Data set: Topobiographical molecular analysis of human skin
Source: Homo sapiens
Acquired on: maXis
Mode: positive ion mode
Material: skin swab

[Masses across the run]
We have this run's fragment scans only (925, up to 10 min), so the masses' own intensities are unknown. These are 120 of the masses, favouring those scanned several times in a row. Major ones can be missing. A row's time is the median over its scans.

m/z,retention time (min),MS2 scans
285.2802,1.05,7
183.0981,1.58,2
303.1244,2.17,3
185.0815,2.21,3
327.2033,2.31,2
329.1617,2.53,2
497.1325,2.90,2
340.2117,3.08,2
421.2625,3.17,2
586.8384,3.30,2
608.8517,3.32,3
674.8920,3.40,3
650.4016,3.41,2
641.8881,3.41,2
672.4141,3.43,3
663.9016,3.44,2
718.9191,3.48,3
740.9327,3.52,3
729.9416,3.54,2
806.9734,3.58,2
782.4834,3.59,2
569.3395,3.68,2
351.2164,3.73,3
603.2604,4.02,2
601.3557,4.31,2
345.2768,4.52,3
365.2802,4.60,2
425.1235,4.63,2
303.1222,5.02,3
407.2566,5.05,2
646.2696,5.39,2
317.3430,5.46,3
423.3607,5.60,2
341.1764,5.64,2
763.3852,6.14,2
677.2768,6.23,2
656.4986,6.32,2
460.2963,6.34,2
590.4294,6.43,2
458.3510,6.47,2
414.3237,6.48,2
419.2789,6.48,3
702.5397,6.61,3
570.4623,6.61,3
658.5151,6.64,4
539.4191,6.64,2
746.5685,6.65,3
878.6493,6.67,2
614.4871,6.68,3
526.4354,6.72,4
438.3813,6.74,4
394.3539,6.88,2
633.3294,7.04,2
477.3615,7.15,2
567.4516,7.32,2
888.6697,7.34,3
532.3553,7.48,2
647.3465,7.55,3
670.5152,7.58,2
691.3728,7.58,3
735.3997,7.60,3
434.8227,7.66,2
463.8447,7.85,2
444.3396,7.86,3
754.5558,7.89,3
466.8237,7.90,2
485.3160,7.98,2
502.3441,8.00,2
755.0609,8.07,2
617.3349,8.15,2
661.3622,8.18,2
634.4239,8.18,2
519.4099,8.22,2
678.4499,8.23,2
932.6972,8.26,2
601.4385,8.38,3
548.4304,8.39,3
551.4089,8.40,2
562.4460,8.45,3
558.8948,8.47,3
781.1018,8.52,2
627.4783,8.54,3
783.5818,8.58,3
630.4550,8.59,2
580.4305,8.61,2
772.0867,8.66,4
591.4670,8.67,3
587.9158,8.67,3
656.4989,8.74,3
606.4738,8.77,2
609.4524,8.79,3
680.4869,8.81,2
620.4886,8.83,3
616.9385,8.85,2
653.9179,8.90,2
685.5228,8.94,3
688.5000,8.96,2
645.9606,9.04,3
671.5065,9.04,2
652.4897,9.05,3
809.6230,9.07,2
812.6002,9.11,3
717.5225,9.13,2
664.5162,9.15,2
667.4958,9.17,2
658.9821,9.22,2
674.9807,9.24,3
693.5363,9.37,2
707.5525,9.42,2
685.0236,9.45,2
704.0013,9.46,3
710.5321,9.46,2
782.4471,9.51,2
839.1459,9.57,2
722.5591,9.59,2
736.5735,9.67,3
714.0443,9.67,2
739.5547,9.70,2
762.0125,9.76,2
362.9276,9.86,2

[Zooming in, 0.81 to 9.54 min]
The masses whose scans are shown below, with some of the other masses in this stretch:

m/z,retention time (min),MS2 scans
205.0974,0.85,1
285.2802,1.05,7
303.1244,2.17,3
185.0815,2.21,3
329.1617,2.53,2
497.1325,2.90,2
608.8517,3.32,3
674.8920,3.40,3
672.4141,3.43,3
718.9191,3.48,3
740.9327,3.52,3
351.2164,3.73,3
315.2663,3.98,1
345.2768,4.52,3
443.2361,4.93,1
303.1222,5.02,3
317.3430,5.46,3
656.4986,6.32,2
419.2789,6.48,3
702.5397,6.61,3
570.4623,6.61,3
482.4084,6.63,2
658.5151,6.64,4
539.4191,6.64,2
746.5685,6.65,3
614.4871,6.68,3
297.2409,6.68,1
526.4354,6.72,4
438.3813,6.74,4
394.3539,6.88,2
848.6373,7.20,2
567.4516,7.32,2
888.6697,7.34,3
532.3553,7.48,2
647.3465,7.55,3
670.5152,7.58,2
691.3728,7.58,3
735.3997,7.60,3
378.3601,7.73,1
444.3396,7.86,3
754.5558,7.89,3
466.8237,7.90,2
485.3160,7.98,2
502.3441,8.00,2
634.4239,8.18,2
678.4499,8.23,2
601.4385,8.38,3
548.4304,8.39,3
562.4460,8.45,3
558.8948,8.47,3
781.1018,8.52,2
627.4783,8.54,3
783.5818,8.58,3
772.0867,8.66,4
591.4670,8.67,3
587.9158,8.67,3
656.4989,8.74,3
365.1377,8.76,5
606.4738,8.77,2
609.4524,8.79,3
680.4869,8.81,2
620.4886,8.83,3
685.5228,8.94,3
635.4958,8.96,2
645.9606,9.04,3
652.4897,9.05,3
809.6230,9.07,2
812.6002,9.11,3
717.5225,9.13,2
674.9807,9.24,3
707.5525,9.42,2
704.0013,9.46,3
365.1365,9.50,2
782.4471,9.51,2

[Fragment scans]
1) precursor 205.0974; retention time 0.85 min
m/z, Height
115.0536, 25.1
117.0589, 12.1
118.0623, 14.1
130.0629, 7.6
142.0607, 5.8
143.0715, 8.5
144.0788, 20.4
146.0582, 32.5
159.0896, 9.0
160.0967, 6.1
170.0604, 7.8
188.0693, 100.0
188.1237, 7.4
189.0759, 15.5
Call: Best structure, with high confidence: Tryptophan, NC(Cc1c[nH]c2ccccc12)C(=O)O (C11H12N2O2, [M+H]+). Confidence 0.91. Likely class: Indoles and derivatives.
Assigned peaks:
- 115.0536 C9H7+ (loss of C2H6N2O2)
- 130.0629 C9H8N+ indolylmethyl (quinolinium)
- 144.0788 C10H10N+ (loss of CH3NO2)
- 146.0582 C9H8NO+ (loss of C2H5NO)
- 159.0896 C10H11N2+ tryptophan immonium
- 170.0604 C11H8NO+ (loss of H2O + NH3)
- 188.0693 C11H10NO2+ (loss of NH3)
Ranked candidates for C11H12N2O2 [M+H]+:
- Tryptophan, NC(Cc1c[nH]c2ccccc12)C(=O)O (0.91)
- not listed (0.09)

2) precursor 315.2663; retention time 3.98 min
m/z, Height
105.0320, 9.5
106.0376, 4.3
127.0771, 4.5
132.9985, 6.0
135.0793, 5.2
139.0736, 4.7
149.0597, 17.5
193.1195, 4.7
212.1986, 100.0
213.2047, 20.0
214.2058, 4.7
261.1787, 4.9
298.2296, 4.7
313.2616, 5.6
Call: The ion is C17H35N2O3+. Confidence 0.99.
Assigned peaks:
- 105.0320 C7H5O+
- 135.0793 C9H11O+
- 139.0736 C8H11O2+
- 149.0597 C9H9O2+
- 212.1986 C13H26NO+
Ranked candidates for C17H34N2O3 [M+H]+:
- 2-[3-(decanoylamino)propyl-dimethylazaniumyl]acetate, CCCCCCCCCC(=O)NCCC[N+](C)(C)CC(=O)[O-] (0.53)
- not listed (0.47)

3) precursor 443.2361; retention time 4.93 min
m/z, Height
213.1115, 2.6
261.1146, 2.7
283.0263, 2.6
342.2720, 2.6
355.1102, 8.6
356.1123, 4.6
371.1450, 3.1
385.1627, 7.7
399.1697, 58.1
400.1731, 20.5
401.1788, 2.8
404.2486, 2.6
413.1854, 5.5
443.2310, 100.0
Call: The ion is C28H31N2O3+. Confidence 0.97. Likely class: Benzopyrans.
Assigned peaks:
- 399.1697 C25H23N2O3+ (loss of C3H8)
- 413.1854 C26H25N2O3+ (loss of C2H6)
- 443.2310 C28H31N2O3+ precursor

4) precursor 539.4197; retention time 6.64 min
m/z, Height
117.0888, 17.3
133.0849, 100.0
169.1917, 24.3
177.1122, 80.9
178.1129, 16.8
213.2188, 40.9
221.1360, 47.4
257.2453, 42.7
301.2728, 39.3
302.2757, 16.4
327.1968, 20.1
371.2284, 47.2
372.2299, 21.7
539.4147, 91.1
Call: C28H59O9+; most likely C28H58O9 as [M+H]+. No structure assigned. A better scan would help confirm this. Confidence 0.75.
Assigned peaks:
- 117.0888 C6H13O2+
- 133.0849 C6H13O3+
- 177.1122 C8H17O4+
- 213.2188 C14H29O+
- 221.1360 C10H21O5+
- 257.2453 C16H33O2+
- 301.2728 C18H37O3+
- 327.1968 C14H31O8+
- 371.2284 C16H35O9+
- 539.4147 C28H59O9+ precursor
Ranked candidates for C28H58O9 [M+H]+:
- Octaethylene glycol monododecyl ether, CCCCCCCCCCCCOCCOCCOCCOCCOCCOCCOCCOCCO (0.34)
- not listed (0.66)

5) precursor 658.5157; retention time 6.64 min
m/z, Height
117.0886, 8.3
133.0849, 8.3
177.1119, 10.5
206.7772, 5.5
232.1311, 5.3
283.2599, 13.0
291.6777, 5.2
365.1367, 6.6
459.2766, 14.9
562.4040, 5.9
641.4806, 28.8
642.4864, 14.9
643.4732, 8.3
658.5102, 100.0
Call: C33H72NO11+; most likely C33H68O11 as [M+NH4]+. No structure assigned. A better scan would help confirm this. Confidence 0.72.
Assigned peaks:
- 117.0886 C6H13O2+
- 133.0849 C6H13O3+
- 177.1119 C8H17O4+
- 232.1311 C14H18NO2+
- 283.2599 C18H35O2+
- 459.2766 C20H43O11+
- 641.4806 C33H69O11+ (loss of NH3)
- 658.5102 C33H72NO11+ precursor
Ranked candidates for C33H68O11 [M+NH4]+:
- C13-Alcohol-10-ethoxylate, CCCCCCCCCCCCCOCCOCCOCCOCCOCCOCCOCCOCCOCCOCCO (0.30)
- CC(C)CCCCCCCCCCOCCOCCOCCOCCOCCOCCOCCOCCOCCOCCO (0.08)
- not listed (0.62)

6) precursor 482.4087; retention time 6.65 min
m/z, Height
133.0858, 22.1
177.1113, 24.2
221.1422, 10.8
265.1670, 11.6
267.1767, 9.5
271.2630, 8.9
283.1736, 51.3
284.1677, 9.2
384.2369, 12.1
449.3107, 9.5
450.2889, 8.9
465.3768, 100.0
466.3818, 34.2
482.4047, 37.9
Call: Ion formula probably C25H56NO7+. A better scan would help confirm this. Confidence 0.76.
Assigned peaks:
- 267.1767 C12H27O6+
- 283.1736 C12H27O7+
- 284.1677 C11H26NO7+
- 465.3768 C25H53O7+ (loss of NH3)
- 482.4047 C25H56NO7+ precursor
Ranked candidates for C25H52O7 [M+NH4]+:
- CCCCCCCCCCCCCOCCOCCOCCOCCOCCOCCO (0.24)
- CC(C)CCCCCCCCCCOCCOCCOCCOCCOCCOCCO (0.11)
- not listed (0.65)

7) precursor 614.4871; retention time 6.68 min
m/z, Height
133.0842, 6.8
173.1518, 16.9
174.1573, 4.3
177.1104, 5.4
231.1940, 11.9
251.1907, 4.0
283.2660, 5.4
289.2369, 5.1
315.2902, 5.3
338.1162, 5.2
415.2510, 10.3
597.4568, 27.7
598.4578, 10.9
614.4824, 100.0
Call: C31H68NO10+; most likely C31H64O10 as [M+NH4]+. No structure assigned. Confidence 0.83. Likely class: Organooxygen compounds. A better scan would help confirm this.
Assigned peaks:
- 133.0842 C6H13O3+
- 173.1518 C10H21O2+
- 177.1104 C8H17O4+
- 231.1940 C13H27O3+
- 289.2369 C16H33O4+
- 415.2510 C18H39O10+
- 597.4568 C31H65O10+ (loss of NH3)
- 614.4824 C31H68NO10+ precursor

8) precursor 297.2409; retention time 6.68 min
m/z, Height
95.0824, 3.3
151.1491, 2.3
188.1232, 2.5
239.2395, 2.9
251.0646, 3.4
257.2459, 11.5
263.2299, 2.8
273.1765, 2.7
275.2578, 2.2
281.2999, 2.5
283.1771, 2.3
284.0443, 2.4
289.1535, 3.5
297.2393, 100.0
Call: Ion formula probably C18H33O3+. A better scan would help confirm this.

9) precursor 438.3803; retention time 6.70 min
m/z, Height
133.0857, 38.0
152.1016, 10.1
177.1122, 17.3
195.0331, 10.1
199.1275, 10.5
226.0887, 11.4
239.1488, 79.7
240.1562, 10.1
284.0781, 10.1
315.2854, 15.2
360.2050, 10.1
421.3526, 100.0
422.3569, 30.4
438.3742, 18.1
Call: C23H52NO6+; most likely C23H48O6 as [M+NH4]+. No structure assigned. A better scan would help confirm this. Confidence 0.71.
Assigned peaks:
- 239.1488 C10H23O6+
- 421.3526 C23H49O6+ (loss of NH3)
- 438.3742 C23H52NO6+ precursor
Ranked candidates for C23H48O6 [M+NH4]+:
- 2-[2-[2-[2-(2-tridecoxyethoxy)ethoxy]ethoxy]ethoxy]ethanol, CCCCCCCCCCCCCOCCOCCOCCOCCOCCO (0.10)
- CC(C)CCCCCCCCCCOCCOCCOCCOCCOCCO (0.03)
- not listed (0.87)

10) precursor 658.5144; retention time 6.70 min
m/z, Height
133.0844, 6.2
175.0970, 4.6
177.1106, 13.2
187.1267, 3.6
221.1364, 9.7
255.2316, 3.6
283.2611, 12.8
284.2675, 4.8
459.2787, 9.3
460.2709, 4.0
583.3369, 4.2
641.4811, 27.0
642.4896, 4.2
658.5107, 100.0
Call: C33H72NO11+; most likely C33H68O11 as [M+NH4]+. No structure assigned. Confidence 0.82. Likely class: Organooxygen compounds. A better scan would help confirm this.
Assigned peaks:
- 133.0844 C6H13O3+
- 175.0970 C8H15O4+
- 177.1106 C8H17O4+
- 221.1364 C10H21O5+
- 255.2316 C16H31O2+
- 283.2611 C18H35O2+
- 459.2787 C20H43O11+
- 460.2709 C19H42NO11+
- 641.4811 C33H69O11+ (loss of NH3)
- 658.5107 C33H72NO11+ precursor
Ranked candidates for C33H68O11 [M+NH4]+:
- C13-Alcohol-10-ethoxylate, CCCCCCCCCCCCCOCCOCCOCCOCCOCCOCCOCCOCCOCCOCCO (0.33)
- CC(C)CCCCCCCCCCOCCOCCOCCOCCOCCOCCOCCOCCOCCOCCO (0.09)
- not listed (0.58)

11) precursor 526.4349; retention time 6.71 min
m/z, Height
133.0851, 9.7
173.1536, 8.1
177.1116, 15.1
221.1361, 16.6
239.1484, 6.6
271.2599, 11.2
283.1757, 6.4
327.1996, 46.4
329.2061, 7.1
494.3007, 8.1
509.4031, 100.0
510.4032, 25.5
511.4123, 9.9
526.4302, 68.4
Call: Ion formula probably C27H60NO8+. A better scan would help confirm this. Confidence 0.73.
Assigned peaks:
- 173.1536 C10H21O2+
- 239.1484 C10H23O6+
- 271.2599 C17H35O2+
- 283.1757 C12H27O7+
- 327.1996 C14H31O8+
- 509.4031 C27H57O8+ (loss of NH3)
- 510.4032 C26H56NO8+ (loss of CH4)

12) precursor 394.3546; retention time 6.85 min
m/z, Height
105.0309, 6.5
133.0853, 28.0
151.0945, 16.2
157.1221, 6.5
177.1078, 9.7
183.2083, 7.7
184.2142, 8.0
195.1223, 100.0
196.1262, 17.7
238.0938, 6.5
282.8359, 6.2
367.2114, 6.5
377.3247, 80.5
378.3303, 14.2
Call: C21H48NO5+; most likely C21H44O5 as [M+NH4]+. No structure assigned. Confidence 0.77.
Assigned peaks:
- 151.0945 C6H15O4+
- 157.1221 C9H17O2+
- 183.2083 C13H27+
- 195.1223 C8H19O5+
- 377.3247 C21H45O5+ (loss of NH3)
Ranked candidates for C21H44O5 [M+NH4]+:
- 2-[2-[2-(2-tridecoxyethoxy)ethoxy]ethoxy]ethanol, CCCCCCCCCCCCCOCCOCCOCCOCCO (0.10)
- not listed (0.90)

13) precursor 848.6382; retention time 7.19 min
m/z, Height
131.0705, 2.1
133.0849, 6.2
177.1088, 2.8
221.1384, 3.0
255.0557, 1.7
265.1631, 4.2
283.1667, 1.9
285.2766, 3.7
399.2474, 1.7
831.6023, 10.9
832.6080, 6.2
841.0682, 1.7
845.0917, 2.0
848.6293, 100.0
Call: C42H90NO15+; most likely C42H86O15 as [M+NH4]+. No structure assigned. A better scan would help confirm this. Confidence 0.77.
Assigned peaks:
- 131.0705 C6H11O3+
- 133.0849 C6H13O3+
- 221.1384 C10H21O5+
- 265.1631 C12H25O6+
- 283.1667 C19H23O2+
- 285.2766 C18H37O2+
- 399.2474 C25H35O4+
- 831.6023 C42H87O15+ (loss of NH3)
- 848.6293 C42H90NO15+ precursor
Ranked candidates for C42H86O15 [M+NH4]+:
- CCCCCCCCCCCCCCOCCOCCOCCOCCOCCOCCOCCOCCOCCOCCOCCOCCOCCOCCO (0.32)
- not listed (0.68)

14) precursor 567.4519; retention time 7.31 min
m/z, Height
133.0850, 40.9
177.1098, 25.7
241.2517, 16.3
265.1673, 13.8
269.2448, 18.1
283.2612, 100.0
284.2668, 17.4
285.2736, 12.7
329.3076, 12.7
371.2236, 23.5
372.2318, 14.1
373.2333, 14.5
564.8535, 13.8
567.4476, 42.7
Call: Ion formula probably C30H63O9+. A better scan would help confirm this. Confidence 0.77.
Assigned peaks:
- 133.0850 C6H13O3+
- 177.1098 C8H17O4+
- 241.2517 C16H33O+
- 269.2448 C17H33O2+
- 283.2612 C18H35O2+
- 371.2236 C16H35O9+
- 567.4476 C30H63O9+ precursor
Ranked candidates for C30H62O9 [M+H]+:
- CCCCCCCCCCCCCCOCCOCCOCCOCCOCCOCCOCCOCCO (0.35)
- CC(C)(C)OCCCCCCCCCCCCOCCOCCOCCOCCOCCOCCOCCO (0.05)
- CCCCCCCCCCCCOCC(C)OCC(C)OCCOCCOCCOCCOCCOCCO (0.03)
- not listed (0.57)

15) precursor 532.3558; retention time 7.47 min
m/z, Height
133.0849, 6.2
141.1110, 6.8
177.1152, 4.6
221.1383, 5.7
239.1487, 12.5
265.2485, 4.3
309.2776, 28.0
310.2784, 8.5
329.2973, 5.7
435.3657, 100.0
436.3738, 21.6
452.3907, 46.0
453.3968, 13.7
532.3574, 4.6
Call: Ion formula probably C24H54NO9S+. A better scan would help confirm this. Confidence 0.68.
Assigned peaks:
- 133.0849 C6H13O3+
- 221.1383 C10H21O5+
- 239.1487 C10H23O6+
- 265.2485 C18H33O+
- 435.3657 C24H51O6+ (loss of H3NO3S)
Ranked candidates for C24H50O9S [M+NH4]+:
- CCCCCCCCCCCCCCOCCOCCOCCOCCOCCOS(=O)(=O)O (0.33)
- not listed (0.67)

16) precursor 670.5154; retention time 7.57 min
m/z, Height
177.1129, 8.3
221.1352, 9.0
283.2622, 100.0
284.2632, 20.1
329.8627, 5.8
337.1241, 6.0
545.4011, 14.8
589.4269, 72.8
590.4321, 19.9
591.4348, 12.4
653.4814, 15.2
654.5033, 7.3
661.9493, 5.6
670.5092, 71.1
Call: Tentatively CCCCCCCCCCCCCCCC(=O)OCCOCCOCCOCCOCCOCCOCCOCCOCCO or a related isomer (C34H68O11, [M+NH4]+). A better scan would help confirm this. Confidence 0.50.
Assigned peaks:
- 177.1129 C8H17O4+
- 221.1352 C10H21O5+
- 283.2622 C18H35O2+
- 589.4269 C32H61O9+
- 653.4814 C34H69O11+ (loss of NH3)
- 670.5092 C34H72NO11+ precursor

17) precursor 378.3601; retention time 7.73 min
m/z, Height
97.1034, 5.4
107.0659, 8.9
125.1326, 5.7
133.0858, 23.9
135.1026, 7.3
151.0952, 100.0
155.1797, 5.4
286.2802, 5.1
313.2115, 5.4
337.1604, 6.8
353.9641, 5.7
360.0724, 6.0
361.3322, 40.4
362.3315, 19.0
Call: C21H48NO4+; most likely C21H44O4 as [M+NH4]+. No structure assigned. Confidence 0.94.
Assigned peaks:
- 125.1326 C9H17+
- 135.1026 C6H15O3+
- 151.0952 C6H15O4+
- 155.1797 C11H23+
- 361.3322 C21H45O4+ (loss of NH3)
Ranked candidates for C21H44O4 [M+NH4]+:
- 2-[2-(2-pentadecoxyethoxy)ethoxy]ethanol, CCCCCCCCCCCCCCCOCCOCCOCCO (0.39)
- not listed (0.61)

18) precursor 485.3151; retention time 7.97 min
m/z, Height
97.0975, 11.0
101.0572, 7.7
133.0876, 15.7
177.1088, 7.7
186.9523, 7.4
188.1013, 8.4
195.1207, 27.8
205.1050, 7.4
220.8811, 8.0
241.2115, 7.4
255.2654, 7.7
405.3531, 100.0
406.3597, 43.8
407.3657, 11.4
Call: C23H49O8S+; most likely C23H48O8S as [M+H]+. No structure assigned. Confidence 0.93. Likely class: Organic sulfuric acids and derivatives.
Assigned peaks:
- 255.2654 C17H35O+
- 405.3531 C23H49O5+ (loss of SO3)
Ranked candidates for C23H48O8S [M+H]+:
- CCCCCCCCCCCCCCCOCCOCCOCCOCCOS(=O)(=O)O (0.52)
- not listed (0.48)

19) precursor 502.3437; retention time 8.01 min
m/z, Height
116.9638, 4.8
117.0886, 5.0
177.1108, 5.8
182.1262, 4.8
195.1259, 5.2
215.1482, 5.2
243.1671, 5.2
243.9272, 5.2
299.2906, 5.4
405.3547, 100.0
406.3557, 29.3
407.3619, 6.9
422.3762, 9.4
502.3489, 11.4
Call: Elutes with scan 18, and together they fit one molecule, C23H48O8S, as [M+H]+ there and [M+NH4]+ here. The ion is then C23H52NO8S+.
Assigned peaks:
- 116.9638 C3HO3S+
- 117.0886 C6H13O2+
- 177.1108 C8H17O4+
- 299.2906 C19H39O2+
- 405.3547 C23H49O5+ (loss of H3NO3S)
Ranked candidates for C23H48O8S [M+NH4]+:
- CCCCCCCCCCCCCCCOCCOCCOCCOCCOS(=O)(=O)O (0.53)
- not listed (0.47)

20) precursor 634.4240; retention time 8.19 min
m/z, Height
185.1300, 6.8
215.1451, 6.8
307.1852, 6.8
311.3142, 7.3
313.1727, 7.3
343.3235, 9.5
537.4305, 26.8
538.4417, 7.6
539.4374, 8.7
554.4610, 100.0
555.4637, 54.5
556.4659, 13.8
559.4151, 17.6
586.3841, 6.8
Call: Ion formula probably C29H64NO11S+. A better scan would help confirm this.

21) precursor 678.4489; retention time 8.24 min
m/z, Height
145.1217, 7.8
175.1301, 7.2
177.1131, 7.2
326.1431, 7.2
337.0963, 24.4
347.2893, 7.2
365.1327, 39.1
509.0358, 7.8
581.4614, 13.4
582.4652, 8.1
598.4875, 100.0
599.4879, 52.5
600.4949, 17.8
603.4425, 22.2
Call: Ion formula probably C31H68NO12S+. Another ion of the same compound would help confirm this.

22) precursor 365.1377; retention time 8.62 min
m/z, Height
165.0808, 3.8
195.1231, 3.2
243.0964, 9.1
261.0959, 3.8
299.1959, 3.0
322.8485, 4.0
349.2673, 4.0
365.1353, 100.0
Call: Ion formula probably C20H22NaO5+. A better scan would help confirm this.

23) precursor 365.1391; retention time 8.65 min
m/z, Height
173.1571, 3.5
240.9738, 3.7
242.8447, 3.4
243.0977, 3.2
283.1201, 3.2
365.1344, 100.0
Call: Ion formula probably C20H22NaO5+. A better scan would help confirm this.

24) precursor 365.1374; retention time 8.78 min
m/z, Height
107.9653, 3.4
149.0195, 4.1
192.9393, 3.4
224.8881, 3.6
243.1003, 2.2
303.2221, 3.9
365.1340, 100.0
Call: Ion formula probably C20H22NaO5+. A better scan would help confirm this.

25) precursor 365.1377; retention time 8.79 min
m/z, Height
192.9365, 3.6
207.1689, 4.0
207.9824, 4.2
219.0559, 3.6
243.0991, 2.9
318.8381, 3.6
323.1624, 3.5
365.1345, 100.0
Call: Ion formula probably C20H22NaO5+. A better scan would help confirm this.

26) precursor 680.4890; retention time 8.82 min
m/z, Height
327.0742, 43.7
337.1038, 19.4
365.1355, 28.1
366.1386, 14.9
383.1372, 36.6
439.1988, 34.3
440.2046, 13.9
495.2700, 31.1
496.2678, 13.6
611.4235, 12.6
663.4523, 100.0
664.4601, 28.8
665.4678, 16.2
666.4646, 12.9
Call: Likely Tris(2,4-di-tert-butylphenyl)phosphate, CC(C)(C)c1ccc(OP(=O)(Oc2ccc(C(C)(C)C)cc2C(C)(C)C)Oc2ccc(C(C)(C)C)cc2C(C)(C)C)c(C(C)(C)C)c1 (C42H63O4P, [M+NH4]+). Confidence 0.79.
Assigned peaks:
- 327.0742 C18H16O4P+
- 383.1372 C22H24O4P+
- 439.1988 C26H32O4P+
- 611.4235 C38H60O4P+ (loss of C4H7N)
- 663.4523 C42H64O4P+ (loss of NH3)
- 666.4646 C41H65NO4P+ (loss of CH2)
Ranked candidates for C42H63O4P [M+NH4]+:
- Tris(2,4-di-tert-butylphenyl)phosphate, CC(C)(C)c1ccc(OP(=O)(Oc2ccc(C(C)(C)C)cc2C(C)(C)C)Oc2ccc(C(C)(C)C)cc2C(C)(C)C)c(C(C)(C)C)c1 (0.79)
- not listed (0.21)

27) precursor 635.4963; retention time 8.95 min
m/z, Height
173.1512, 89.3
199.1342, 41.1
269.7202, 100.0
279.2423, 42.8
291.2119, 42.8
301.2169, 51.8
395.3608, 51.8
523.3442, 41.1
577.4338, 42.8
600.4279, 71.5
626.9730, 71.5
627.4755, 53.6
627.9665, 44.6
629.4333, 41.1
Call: Ion formula probably C37H67N2O6+. Another ion of the same compound would help confirm this.

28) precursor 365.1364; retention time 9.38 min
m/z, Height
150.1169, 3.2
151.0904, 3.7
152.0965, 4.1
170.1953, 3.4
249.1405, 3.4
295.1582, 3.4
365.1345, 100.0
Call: Ion formula probably C20H22NaO5+. A better scan would help confirm this.

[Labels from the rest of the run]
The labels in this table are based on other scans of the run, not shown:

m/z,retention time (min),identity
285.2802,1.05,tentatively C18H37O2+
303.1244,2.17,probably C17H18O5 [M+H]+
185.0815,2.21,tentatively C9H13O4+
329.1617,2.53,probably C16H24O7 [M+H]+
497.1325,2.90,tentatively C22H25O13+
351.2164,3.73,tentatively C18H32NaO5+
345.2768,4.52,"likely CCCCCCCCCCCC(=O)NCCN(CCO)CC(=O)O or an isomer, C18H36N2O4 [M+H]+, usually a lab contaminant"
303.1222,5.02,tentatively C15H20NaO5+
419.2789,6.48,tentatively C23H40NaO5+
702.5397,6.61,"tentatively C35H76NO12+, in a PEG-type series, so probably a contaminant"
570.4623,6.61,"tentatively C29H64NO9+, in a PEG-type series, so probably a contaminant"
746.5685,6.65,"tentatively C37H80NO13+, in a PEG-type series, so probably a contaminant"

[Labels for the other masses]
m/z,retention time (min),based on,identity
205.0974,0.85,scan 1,"Tryptophan, C11H12N2O2 [M+H]+"
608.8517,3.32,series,"likely an ethoxylated polymer, in a series 44.026 Da apart in neutral mass"
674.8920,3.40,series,"likely an ethoxylated polymer, in a series 44.026 Da apart in neutral mass"
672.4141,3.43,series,"likely an ethoxylated polymer, in a series 44.026 Da apart in neutral mass"
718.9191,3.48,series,"likely an ethoxylated polymer, in a series 44.026 Da apart in neutral mass"
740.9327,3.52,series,"likely an ethoxylated polymer, in a series 44.026 Da apart in neutral mass"
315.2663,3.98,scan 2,C17H35N2O3+
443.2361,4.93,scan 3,C28H31N2O3+
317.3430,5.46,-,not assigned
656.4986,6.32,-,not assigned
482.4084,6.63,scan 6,"tentatively C25H56NO7+, in a PEG-type series, so probably a contaminant"
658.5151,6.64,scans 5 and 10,"probably C33H68O11 [M+NH4]+, in a PEG-type series, so probably a contaminant"
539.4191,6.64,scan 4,probably C28H58O9 [M+H]+
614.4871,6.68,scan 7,"probably C31H64O10 [M+NH4]+, in a PEG-type series, so probably a contaminant"
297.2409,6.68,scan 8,tentatively C18H33O3+
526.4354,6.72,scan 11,"tentatively C27H60NO8+, in a PEG-type series, so probably a contaminant"
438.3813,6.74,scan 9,"probably C23H48O6 [M+NH4]+, in a PEG-type series, so probably a contaminant"
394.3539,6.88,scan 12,"probably C21H44O5 [M+NH4]+, in a PEG-type series, so probably a contaminant"
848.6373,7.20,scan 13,probably C42H86O15 [M+NH4]+
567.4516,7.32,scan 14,tentatively C30H63O9+
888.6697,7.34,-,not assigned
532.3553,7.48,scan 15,tentatively C24H54NO9S+
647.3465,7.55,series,"likely an ethoxylated polymer, in a series 44.026 Da apart in neutral mass"
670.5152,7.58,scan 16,"tentatively CCCCCCCCCCCCCCCC(=O)OCCOCCOCCOCCOCCOCCOCCOCCOCCO or an isomer, C34H68O11 [M+NH4]+, usually a lab contaminant"
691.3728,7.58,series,"likely an ethoxylated polymer, in a series 44.026 Da apart in neutral mass"
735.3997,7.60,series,"likely an ethoxylated polymer, in a series 44.026 Da apart in neutral mass"
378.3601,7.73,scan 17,probably C21H44O4 [M+NH4]+
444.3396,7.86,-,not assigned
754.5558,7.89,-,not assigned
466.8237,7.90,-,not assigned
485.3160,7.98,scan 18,probably C23H48O8S [M+H]+
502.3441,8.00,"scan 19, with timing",probably [M+NH4]+ of the molecule that gives 485.3160 (C23H48O8S)
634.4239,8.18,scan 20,"tentatively C29H64NO11S+, in a PEG-type series, so probably a contaminant"
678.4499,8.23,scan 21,"tentatively C31H68NO12S+, in a PEG-type series, so probably a contaminant"
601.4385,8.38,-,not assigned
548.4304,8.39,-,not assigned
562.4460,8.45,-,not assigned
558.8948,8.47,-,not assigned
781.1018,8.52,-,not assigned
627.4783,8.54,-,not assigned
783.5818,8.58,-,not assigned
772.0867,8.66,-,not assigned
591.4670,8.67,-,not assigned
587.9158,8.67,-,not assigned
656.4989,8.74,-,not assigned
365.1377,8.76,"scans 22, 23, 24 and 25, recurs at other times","tentatively C20H22NaO5+ (perhaps background, or a peak's tail)"
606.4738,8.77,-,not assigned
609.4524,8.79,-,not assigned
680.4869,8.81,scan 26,"likely Tris(2,4-di-tert-butylphenyl)phosphate, C42H63O4P [M+NH4]+, usually a lab contaminant"
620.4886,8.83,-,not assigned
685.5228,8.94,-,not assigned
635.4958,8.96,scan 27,tentatively C37H67N2O6+
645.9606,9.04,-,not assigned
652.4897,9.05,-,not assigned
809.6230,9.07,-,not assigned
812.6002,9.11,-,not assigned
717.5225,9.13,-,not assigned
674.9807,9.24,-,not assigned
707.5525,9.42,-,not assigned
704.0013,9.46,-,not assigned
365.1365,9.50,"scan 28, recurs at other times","tentatively C20H22NaO5+ (perhaps background, or a peak's tail)"
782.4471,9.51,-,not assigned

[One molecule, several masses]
- At 7.98 min, 2 masses probably come from one molecule, C23H48O8S: 485.3160 [M+H]+ and 502.3441 [M+NH4]+.